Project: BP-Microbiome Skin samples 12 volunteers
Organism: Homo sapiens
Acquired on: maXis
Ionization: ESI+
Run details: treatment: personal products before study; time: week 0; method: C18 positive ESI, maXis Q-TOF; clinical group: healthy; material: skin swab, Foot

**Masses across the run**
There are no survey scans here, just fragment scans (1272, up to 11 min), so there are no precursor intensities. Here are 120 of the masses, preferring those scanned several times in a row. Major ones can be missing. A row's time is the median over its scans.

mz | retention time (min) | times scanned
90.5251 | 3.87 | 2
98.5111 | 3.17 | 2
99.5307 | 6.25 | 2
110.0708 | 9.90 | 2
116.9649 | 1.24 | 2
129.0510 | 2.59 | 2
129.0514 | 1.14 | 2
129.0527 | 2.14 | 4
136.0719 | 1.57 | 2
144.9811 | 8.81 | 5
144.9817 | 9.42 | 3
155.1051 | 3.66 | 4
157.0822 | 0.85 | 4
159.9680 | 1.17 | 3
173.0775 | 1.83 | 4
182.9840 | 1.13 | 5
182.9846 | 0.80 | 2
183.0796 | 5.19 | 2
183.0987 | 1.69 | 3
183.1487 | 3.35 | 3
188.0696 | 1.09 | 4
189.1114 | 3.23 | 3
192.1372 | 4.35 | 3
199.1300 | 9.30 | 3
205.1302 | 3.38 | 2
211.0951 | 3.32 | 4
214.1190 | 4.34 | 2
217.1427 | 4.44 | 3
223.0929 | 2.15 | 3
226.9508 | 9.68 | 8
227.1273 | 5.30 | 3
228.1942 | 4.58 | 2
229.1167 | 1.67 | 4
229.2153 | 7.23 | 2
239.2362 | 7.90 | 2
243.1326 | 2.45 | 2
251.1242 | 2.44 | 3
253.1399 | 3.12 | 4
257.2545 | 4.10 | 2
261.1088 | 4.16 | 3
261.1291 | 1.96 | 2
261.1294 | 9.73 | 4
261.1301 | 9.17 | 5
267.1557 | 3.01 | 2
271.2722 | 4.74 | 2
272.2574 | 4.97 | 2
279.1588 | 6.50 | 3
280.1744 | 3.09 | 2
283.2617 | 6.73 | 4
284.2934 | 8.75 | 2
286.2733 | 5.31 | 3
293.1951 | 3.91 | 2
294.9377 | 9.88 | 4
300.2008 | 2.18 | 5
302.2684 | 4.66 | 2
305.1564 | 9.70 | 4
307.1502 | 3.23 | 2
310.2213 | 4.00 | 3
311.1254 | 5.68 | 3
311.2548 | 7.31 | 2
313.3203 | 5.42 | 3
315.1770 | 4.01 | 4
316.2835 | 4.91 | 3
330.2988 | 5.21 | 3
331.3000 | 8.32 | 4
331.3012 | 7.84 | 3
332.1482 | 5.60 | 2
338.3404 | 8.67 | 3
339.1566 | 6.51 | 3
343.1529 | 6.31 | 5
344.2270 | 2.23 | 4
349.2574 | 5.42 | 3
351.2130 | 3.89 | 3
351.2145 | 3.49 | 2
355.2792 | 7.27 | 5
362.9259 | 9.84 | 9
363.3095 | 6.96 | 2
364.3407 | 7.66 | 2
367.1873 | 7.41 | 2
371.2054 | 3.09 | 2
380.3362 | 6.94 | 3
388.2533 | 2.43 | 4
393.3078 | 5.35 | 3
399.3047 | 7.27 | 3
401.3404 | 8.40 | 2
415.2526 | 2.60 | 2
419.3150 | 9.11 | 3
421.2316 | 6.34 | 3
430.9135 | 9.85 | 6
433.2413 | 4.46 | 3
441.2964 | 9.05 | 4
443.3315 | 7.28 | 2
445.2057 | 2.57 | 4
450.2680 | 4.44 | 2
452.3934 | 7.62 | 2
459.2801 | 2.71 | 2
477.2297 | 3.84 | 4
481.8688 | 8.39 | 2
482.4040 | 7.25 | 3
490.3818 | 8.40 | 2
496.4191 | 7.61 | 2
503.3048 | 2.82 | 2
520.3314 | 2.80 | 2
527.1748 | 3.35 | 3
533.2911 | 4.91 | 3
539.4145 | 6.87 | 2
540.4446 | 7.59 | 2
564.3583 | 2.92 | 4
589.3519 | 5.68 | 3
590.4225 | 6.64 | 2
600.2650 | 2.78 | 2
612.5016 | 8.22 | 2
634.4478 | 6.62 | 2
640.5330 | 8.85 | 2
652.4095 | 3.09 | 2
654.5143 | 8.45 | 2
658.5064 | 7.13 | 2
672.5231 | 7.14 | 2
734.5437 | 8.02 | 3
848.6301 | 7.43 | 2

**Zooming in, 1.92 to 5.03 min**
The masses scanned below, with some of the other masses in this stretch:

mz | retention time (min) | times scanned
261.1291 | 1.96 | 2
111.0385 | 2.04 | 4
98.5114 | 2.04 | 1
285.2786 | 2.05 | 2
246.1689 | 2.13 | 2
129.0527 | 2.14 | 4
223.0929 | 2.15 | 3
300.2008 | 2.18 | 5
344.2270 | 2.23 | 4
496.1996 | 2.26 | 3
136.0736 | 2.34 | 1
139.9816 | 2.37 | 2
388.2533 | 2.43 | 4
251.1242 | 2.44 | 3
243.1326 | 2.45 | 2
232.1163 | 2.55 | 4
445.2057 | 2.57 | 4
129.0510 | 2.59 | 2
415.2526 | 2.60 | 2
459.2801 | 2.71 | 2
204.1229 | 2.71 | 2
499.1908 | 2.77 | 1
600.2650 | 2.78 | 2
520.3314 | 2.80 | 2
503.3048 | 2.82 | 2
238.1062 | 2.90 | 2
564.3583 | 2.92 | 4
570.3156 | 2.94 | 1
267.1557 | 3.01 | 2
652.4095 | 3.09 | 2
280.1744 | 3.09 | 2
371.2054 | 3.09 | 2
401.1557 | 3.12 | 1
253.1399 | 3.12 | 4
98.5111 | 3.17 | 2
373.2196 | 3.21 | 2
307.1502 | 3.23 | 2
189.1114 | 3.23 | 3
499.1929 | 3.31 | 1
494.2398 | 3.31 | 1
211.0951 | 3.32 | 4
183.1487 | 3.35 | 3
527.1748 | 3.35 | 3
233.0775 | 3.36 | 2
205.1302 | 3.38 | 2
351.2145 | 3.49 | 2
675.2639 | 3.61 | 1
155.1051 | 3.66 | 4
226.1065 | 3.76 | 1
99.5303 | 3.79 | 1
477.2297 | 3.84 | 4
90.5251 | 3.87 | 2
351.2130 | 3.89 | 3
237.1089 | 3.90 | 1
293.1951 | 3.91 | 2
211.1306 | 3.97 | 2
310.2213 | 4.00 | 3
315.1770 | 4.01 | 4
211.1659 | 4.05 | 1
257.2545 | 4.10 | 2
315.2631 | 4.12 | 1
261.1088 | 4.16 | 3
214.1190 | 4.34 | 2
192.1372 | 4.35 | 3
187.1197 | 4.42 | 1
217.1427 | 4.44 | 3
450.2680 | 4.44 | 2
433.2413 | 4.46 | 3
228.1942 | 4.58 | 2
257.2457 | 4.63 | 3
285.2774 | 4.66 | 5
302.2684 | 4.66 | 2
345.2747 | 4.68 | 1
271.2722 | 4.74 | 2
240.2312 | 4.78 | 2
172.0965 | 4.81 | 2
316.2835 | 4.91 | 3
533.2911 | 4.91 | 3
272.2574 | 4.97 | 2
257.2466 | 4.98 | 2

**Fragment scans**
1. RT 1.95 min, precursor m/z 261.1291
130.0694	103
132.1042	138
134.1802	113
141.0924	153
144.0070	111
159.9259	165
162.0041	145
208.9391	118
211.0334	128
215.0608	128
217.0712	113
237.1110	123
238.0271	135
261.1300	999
Best ion formula, uncertain: C10H22NaO6+. This ion alone may not settle the call.

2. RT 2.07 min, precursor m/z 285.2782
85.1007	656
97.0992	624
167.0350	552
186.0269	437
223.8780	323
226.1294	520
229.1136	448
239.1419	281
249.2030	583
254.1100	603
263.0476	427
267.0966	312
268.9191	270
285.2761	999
Best ion formula, uncertain: C18H37O2+. Much of the strong signal is not assigned to this ion.

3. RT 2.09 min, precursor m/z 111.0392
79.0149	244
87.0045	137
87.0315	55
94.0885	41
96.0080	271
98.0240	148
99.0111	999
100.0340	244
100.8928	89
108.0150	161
No confident formula. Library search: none.

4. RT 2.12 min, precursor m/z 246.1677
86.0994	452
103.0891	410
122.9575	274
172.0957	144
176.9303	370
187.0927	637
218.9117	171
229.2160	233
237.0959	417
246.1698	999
Best ion formula, uncertain: C12H24NO4+. A better scan would help confirm this. Much of the strong signal is not assigned to this ion.

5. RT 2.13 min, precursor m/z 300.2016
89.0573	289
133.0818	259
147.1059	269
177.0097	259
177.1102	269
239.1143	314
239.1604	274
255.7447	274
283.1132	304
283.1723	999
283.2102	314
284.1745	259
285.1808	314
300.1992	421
Composition C12H30NO7+; not identified further. A better scan would help confirm this. Much of the strong signal is not assigned to this ion.

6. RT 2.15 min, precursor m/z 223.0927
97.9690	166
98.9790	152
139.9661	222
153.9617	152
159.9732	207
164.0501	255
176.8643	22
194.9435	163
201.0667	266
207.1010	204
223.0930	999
Best ion formula, uncertain: C10H16NaO4+. This ion alone may not settle the call. Much of the strong signal is not assigned to this ion.

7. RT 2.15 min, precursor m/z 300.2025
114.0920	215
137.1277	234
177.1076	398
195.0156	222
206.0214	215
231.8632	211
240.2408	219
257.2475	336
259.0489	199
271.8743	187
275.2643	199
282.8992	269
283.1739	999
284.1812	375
Composition C12H30NO7+; not identified further. A better scan would help confirm this. Much of the strong signal is not assigned to this ion.

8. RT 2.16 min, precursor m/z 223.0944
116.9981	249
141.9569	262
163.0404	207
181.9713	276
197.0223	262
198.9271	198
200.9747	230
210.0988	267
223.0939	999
Composition C10H16NaO4+; not identified further. This ion alone may not settle the call. Much of the strong signal is not assigned to this ion.

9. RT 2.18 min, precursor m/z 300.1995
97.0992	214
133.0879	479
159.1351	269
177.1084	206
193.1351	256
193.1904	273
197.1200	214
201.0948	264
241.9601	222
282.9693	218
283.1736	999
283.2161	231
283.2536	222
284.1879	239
Best ion formula, uncertain: C12H30NO7+. A better scan would help confirm this. Much of the strong signal is not assigned to this ion.

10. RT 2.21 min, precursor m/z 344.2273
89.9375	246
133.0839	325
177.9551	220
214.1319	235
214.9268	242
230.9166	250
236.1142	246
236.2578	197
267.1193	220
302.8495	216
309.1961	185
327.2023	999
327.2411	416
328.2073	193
Composition C14H34NO8+; not identified further. A better scan would help confirm this. Much of the strong signal is not assigned to this ion.

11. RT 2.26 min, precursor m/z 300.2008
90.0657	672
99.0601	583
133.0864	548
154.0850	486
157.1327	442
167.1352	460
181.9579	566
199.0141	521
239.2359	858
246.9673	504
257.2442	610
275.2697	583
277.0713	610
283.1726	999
Composition C12H30NO7+; not identified further. A better scan would help confirm this. Much of the strong signal is not assigned to this ion.

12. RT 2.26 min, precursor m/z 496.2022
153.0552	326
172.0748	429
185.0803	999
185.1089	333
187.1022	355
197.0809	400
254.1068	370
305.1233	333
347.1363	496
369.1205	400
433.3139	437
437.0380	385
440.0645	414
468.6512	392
Composition C20H34NO13+; not identified further. A better scan would help confirm this.

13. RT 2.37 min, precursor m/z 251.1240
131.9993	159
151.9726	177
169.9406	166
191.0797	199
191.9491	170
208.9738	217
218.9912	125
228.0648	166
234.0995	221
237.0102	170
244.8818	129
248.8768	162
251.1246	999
Best ion formula, uncertain: C12H20NaO4+. A better scan would help confirm this. Much of the strong signal is not assigned to this ion.

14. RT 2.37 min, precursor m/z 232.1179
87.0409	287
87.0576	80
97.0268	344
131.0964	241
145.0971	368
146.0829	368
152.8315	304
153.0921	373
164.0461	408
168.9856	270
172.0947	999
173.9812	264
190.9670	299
Composition C10H18NO5+; not identified further. A better scan would help confirm this. Much of the strong signal is not assigned to this ion.

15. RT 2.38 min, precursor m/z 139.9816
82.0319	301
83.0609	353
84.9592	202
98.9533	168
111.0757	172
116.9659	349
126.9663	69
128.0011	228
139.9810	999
Likely inorganic or metal-containing ion. A better scan would help confirm this. (p = 0.76)

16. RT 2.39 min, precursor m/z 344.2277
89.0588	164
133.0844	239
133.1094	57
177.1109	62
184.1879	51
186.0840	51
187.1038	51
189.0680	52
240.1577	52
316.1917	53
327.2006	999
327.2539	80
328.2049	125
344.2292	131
C14H30O8, seen as [M+NH4]+; assigned to heptaethylene glycol, OCCOCCOCCOCCOCCOCCOCCO. (p = 0.91). Likely class: Organooxygen compounds. A better scan would help confirm this.
Chance of each structure for C14H30O8 [M+NH4]+: heptaethylene glycol, OCCOCCOCCOCCOCCOCCOCCO, p=0.91 | other, p=0.09
Annotated peaks: 89.0588 = C4H9O2+ (piece *CCOCCO) | 133.0844 = C6H13O3+ (piece *CCOCCOCCO) | 177.1109 = C8H17O4+ (piece *CCOCCOCCOCCO) | 240.1577 = C13H22NO3+ | 327.2006 = C14H31O8+ | 344.2292 = C14H34NO8+ precursor

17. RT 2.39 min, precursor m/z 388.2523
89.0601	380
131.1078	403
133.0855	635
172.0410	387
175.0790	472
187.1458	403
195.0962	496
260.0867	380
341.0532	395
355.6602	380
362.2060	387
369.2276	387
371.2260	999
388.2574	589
Best ion formula, uncertain: C16H38NO9+. A better scan would help confirm this. Much of the strong signal is not assigned to this ion.

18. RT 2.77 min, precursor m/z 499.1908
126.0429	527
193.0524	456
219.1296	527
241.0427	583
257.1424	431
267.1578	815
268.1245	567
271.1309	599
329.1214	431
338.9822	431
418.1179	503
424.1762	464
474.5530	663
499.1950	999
Best ion formula, uncertain: C25H32NaO9+. This ion alone may not settle the call. Much of the strong signal is not assigned to this ion.

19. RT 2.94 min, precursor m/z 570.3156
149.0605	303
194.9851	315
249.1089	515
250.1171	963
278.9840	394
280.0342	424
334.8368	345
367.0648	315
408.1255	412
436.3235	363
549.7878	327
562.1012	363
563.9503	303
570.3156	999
Formula candidates: C27H50NNaO8P+, score 0.16. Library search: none.

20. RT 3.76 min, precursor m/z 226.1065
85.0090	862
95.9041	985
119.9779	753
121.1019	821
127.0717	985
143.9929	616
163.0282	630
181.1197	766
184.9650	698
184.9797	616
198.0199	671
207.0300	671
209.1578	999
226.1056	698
Small ions: 121.1019 C9H13+. No confident formula. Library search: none.

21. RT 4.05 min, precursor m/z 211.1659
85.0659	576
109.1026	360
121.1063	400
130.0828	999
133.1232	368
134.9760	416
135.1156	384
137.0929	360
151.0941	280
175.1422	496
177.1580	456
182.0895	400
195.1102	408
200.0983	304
Small ions: 133.1232 C7H17O2+. No confident formula. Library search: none.

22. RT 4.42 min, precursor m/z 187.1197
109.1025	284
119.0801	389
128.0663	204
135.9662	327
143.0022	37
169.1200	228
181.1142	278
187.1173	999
Small ions: 109.1025 C8H13+. No confident formula. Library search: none.

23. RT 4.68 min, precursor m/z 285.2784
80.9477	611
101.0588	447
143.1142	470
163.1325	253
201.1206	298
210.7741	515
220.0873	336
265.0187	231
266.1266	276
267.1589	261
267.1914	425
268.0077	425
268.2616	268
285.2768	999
Best ion formula, uncertain: C18H37O2+. A better scan would help confirm this. Much of the strong signal is not assigned to this ion.

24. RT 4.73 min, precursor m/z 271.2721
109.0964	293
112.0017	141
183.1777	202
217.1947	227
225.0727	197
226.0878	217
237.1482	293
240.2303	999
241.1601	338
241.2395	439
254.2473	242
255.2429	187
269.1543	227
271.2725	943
Best ion formula, uncertain: C16H35N2O+. A better scan would help confirm this.

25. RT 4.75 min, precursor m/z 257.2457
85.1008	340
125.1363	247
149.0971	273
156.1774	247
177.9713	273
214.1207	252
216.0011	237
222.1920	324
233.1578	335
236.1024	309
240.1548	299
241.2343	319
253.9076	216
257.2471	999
Best ion formula, uncertain: C16H33O2+. A better scan would help confirm this. Much of the strong signal is not assigned to this ion.

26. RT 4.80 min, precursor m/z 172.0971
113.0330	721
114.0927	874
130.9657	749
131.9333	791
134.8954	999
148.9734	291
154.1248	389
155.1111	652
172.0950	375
Best ion formula, uncertain: C8H14NO3+. This ion alone may not settle the call. Much of the strong signal is not assigned to this ion.

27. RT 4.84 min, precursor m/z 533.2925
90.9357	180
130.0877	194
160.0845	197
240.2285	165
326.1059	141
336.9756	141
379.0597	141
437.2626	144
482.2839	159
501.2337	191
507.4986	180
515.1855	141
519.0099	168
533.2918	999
Best ion formula, uncertain: C24H46NaO11+. This ion alone may not settle the call. Much of the strong signal is not assigned to this ion.

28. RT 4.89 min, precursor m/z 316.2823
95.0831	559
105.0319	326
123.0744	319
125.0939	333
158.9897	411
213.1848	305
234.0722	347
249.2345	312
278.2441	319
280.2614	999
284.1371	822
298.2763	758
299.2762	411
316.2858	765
Composition C18H38NO3+; not identified further. A better scan would help confirm this. Much of the strong signal is not assigned to this ion.

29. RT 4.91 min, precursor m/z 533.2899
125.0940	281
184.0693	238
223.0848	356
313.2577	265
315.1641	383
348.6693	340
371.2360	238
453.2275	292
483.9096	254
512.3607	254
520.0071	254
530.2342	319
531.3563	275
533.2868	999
Losses from the precursor: C6H10O5 to 371.2360. No confident formula. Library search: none.

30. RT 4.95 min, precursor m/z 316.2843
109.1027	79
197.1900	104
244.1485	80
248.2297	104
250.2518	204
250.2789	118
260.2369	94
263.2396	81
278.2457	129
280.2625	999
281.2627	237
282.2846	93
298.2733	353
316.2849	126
Best ion formula, uncertain: C18H38NO3+. (p = 0.90).
Annotated peaks: 197.1900 = C13H25O+ | 250.2518 = C17H32N+ | 280.2625 = C18H34NO+ | 298.2733 = C18H36NO2+ | 316.2849 = C18H38NO3+ precursor

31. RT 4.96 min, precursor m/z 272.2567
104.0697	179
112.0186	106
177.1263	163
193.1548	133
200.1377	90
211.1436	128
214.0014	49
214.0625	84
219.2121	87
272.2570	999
Best ion formula, uncertain: C16H34NO2+. A better scan would help confirm this.

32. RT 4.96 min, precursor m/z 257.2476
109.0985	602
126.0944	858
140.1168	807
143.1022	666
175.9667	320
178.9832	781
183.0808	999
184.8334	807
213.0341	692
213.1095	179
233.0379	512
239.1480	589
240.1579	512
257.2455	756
Best ion formula, uncertain: C16H33O2+. A better scan would help confirm this. Much of the strong signal is not assigned to this ion.

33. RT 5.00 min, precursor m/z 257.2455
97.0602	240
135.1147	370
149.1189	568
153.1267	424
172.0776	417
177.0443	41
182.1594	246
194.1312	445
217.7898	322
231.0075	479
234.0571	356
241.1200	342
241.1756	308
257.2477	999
Best ion formula, uncertain: C16H33O2+. A better scan would help confirm this. Much of the strong signal is not assigned to this ion.

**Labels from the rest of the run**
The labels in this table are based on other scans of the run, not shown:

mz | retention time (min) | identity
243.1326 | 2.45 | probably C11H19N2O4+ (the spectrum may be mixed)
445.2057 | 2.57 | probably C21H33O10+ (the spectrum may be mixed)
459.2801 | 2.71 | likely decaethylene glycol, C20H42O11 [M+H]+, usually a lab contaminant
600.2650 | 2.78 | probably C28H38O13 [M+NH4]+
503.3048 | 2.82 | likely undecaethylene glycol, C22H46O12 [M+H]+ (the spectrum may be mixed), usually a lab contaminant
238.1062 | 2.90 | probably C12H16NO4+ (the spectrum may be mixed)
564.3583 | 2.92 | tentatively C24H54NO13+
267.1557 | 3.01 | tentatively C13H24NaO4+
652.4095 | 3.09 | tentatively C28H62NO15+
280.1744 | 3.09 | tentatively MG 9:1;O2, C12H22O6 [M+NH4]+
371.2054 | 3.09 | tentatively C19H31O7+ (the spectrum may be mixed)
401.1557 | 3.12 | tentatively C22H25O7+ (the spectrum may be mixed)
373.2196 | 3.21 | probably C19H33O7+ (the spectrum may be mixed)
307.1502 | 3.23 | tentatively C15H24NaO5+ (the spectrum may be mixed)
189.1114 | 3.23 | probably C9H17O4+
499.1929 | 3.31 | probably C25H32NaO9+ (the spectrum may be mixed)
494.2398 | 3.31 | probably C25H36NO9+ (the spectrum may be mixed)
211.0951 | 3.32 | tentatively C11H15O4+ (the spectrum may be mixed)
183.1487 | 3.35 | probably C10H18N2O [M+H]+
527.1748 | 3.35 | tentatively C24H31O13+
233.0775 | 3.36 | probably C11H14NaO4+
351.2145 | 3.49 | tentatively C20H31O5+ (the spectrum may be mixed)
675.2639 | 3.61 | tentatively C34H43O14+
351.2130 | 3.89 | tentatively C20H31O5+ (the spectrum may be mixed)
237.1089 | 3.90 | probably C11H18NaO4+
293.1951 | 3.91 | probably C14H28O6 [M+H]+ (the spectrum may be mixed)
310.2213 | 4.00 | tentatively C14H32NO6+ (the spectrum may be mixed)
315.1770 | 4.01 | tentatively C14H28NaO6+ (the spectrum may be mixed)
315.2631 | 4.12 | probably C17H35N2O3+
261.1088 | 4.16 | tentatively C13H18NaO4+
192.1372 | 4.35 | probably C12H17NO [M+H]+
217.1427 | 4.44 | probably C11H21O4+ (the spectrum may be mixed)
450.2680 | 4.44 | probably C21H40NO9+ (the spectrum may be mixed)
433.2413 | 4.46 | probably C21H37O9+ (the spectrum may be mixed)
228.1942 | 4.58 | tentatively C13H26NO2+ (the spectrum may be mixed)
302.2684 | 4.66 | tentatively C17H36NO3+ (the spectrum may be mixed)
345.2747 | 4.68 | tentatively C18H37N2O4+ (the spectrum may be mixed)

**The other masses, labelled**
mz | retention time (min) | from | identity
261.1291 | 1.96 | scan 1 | tentatively C10H22NaO6+
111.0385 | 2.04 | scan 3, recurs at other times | unassigned (perhaps background, or a peak's tail)
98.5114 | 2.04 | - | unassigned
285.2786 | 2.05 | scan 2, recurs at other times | tentatively C18H37O2+ (the spectrum may be mixed) (perhaps background, or a peak's tail)
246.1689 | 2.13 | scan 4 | tentatively C12H24NO4+ (the spectrum may be mixed)
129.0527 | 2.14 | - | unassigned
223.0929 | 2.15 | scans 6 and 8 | tentatively C10H16NaO4+ (the spectrum may be mixed)
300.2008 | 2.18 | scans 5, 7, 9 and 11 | probably C12H30NO7+ (the spectrum may be mixed)
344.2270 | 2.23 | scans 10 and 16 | likely heptaethylene glycol, C14H30O8 [M+NH4]+, usually a lab contaminant
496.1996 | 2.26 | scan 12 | probably C20H34NO13+
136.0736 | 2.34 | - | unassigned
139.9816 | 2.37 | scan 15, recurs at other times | probably an inorganic or metal-containing ion (perhaps background, or a peak's tail)
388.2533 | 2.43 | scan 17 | tentatively C16H38NO9+ (the spectrum may be mixed)
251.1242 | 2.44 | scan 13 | tentatively C12H20NaO4+ (the spectrum may be mixed)
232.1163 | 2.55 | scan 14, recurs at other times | probably C10H18NO5+ (the spectrum may be mixed) (perhaps background, or a peak's tail)
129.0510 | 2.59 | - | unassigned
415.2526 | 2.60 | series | likely an ethoxylated polymer, one of a series with steps of C2H4O
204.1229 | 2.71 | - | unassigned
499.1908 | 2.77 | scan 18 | tentatively C25H32NaO9+ (the spectrum may be mixed)
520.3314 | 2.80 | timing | probably [M+NH4]+ of the molecule that gives 503.3048 (likely undecaethylene glycol), usually a lab contaminant
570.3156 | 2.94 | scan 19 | unassigned
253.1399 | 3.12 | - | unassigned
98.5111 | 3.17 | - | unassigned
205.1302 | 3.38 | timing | probably [M+Na]+ of the molecule that gives 183.1487 (C10H18N2O)
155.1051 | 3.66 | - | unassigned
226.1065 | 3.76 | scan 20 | unassigned
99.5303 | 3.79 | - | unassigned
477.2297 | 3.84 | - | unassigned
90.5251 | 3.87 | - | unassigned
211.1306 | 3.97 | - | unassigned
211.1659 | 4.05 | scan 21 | unassigned
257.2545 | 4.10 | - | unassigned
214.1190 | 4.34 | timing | probably [M+Na]+ of the molecule that gives 192.1372 (C12H17NO)
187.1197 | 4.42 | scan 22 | unassigned
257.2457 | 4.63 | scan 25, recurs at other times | tentatively C16H33O2+ (the spectrum may be mixed) (perhaps background, or a peak's tail)
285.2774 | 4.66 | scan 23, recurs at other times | tentatively C18H37O2+ (the spectrum may be mixed) (perhaps background, or a peak's tail)
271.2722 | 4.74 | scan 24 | tentatively C16H35N2O+
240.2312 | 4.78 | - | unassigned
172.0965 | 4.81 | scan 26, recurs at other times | tentatively C8H14NO3+ (the spectrum may be mixed) (perhaps background, or a peak's tail)
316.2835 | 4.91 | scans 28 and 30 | probably C18H38NO3+ (the spectrum may be mixed)
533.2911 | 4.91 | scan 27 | tentatively C24H46NaO11+ (the spectrum may be mixed)
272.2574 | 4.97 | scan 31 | tentatively C16H34NO2+
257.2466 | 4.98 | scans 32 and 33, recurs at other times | tentatively C16H33O2+ (the spectrum may be mixed) (perhaps background, or a peak's tail)

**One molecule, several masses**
- At 2.82 min, 2 masses probably come from one molecule, likely undecaethylene glycol (C22H46O12), usually a lab contaminant: 503.3048 [M+H]+ and 520.3314 [M+NH4]+.
- At 3.35 min, 2 masses probably come from one molecule, C10H18N2O: 183.1487 [M+H]+ and 205.1302 [M+Na]+.
- At 4.35 min, 2 masses probably come from one molecule, C12H17NO: 192.1372 [M+H]+ and 214.1190 [M+Na]+.